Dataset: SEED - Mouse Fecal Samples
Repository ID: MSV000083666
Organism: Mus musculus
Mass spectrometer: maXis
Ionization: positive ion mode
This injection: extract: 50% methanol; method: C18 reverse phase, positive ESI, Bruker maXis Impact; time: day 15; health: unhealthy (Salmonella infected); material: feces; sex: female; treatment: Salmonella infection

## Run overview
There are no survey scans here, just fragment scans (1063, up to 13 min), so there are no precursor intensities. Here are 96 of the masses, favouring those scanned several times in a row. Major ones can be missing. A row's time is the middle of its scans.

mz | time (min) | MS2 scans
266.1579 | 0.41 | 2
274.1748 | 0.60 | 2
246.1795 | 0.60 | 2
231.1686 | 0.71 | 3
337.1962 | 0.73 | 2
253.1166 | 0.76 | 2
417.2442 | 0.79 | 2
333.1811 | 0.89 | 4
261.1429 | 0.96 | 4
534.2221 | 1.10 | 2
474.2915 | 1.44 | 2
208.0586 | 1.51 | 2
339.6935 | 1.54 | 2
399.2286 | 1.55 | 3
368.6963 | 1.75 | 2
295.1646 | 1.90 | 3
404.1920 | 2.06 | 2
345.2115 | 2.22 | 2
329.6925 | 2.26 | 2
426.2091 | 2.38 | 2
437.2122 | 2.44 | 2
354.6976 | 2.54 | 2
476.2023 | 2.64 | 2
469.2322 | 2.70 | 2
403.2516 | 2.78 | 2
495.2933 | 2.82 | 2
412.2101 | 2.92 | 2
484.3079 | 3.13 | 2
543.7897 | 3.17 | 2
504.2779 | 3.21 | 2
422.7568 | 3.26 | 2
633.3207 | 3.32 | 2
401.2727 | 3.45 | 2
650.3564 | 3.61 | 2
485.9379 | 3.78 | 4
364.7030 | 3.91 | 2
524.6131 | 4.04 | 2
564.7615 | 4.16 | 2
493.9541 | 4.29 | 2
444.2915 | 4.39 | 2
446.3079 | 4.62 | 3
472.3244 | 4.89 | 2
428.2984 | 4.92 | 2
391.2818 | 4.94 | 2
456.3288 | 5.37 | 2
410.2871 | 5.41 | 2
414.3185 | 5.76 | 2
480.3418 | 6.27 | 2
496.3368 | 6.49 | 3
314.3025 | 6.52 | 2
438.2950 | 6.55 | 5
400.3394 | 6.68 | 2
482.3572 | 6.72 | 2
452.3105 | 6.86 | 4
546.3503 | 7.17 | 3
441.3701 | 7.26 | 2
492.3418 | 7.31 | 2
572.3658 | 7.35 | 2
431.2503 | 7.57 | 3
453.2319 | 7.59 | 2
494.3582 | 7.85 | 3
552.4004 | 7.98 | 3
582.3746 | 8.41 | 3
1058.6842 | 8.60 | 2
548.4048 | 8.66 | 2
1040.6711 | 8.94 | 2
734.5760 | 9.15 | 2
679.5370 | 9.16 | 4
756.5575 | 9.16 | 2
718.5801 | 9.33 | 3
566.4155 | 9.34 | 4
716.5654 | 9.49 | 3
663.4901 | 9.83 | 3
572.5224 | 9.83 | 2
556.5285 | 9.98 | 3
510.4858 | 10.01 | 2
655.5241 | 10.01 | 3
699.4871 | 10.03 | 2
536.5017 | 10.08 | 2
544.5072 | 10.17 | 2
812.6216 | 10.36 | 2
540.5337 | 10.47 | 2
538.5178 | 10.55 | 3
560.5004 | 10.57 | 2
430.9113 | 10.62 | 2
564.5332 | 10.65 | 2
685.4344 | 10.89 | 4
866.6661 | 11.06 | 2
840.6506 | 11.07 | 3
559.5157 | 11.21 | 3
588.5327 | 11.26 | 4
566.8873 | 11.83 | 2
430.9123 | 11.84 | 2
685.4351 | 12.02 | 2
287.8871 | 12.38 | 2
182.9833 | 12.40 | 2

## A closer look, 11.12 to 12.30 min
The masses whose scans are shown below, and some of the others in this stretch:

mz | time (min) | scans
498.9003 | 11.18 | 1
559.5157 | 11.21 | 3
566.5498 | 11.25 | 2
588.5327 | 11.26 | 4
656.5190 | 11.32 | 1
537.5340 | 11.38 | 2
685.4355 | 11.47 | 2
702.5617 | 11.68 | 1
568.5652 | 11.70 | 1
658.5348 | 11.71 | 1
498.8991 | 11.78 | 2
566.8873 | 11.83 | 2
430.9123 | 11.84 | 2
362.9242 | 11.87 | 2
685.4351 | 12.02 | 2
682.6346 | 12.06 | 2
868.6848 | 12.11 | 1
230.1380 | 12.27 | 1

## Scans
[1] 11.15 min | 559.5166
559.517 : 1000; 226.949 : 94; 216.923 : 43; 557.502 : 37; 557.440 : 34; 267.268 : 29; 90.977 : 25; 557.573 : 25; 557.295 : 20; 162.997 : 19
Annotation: Likely inorganic or metal-containing ion. A better scan would help confirm this. (p = 0.78)

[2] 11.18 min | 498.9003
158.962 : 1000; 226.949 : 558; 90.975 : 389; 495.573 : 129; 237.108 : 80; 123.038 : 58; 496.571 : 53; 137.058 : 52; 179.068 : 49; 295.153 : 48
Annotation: Likely salt cluster ion. (p = 0.96)

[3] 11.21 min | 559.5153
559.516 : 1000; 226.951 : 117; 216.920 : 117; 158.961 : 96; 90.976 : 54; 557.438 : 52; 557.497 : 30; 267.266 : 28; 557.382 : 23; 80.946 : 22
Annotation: Likely inorganic or metal-containing ion. (p = 0.80)

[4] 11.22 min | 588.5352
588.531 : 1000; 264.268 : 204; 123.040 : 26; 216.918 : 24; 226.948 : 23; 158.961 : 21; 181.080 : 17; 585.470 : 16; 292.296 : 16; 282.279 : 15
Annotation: Likely the lipid Cer 38:4;O2 (C38H69NO3, [M+H]+). A better scan would help confirm this. (p = 0.74).
Annotated peaks: 264.268 = C18H34N+; 282.279 = C18H36NO+; 292.296 = C20H38N+; 588.531 = precursor

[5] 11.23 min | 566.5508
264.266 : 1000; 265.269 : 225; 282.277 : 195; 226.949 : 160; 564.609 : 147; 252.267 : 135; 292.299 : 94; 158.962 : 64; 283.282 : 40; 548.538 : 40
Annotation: C36H71NO3, [M+H]+: Cer 18:1;O2/18:0 or an isomer (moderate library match).
Annotated peaks: 252.267 = C17H34N+; 264.266 = C18H34N+; 282.277 = C18H36NO+; 548.538 = C36H70NO2+ (loss of H2O)

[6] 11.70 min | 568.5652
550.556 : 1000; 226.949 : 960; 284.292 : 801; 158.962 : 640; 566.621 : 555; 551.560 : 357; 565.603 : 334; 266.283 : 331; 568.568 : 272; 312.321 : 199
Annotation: Likely the lipid Cer 36:0;O2 (C36H73NO3, [M+H]+).

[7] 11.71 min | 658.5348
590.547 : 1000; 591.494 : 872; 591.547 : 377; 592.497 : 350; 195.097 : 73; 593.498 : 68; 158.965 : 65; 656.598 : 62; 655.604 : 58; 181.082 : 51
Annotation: Likely inorganic or metal-containing ion. (p = 0.80)

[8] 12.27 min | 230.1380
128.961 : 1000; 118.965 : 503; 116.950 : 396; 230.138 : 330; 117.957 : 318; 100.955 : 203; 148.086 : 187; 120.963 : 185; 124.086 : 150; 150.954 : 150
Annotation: Tentative composition C12H16N5+. This ion alone may not settle the call. Some main peaks are unassigned, so the spectrum may be mixed.

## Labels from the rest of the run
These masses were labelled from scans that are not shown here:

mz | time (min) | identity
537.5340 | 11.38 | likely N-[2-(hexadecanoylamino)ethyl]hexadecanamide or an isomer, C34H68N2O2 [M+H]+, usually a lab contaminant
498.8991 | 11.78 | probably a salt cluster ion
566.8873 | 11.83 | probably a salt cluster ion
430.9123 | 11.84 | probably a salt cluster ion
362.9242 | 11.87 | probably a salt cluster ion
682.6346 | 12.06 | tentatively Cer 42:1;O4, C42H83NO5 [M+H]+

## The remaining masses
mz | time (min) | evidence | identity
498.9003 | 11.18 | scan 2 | probably a salt cluster ion
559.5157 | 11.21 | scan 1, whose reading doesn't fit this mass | no label
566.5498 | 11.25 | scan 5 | tentatively Cer 18:1;O2/18:0 or an isomer, C36H71NO3 [M+H]+
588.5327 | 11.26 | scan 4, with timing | likely Cer 38:4;O2, C38H69NO3 [M+H]+, though it may just be [M+Na]+ of the molecule that gives 566.5498 (tentatively Cer 18:1;O2/18:0 or an isomer)
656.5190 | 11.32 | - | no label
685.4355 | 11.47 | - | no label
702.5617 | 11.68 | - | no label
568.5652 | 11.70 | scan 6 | likely Cer 36:0;O2, C36H73NO3 [M+H]+
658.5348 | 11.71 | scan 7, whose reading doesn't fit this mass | no label
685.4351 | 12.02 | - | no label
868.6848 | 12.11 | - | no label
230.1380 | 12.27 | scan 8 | tentatively C12H16N5+ (the spectrum may be mixed)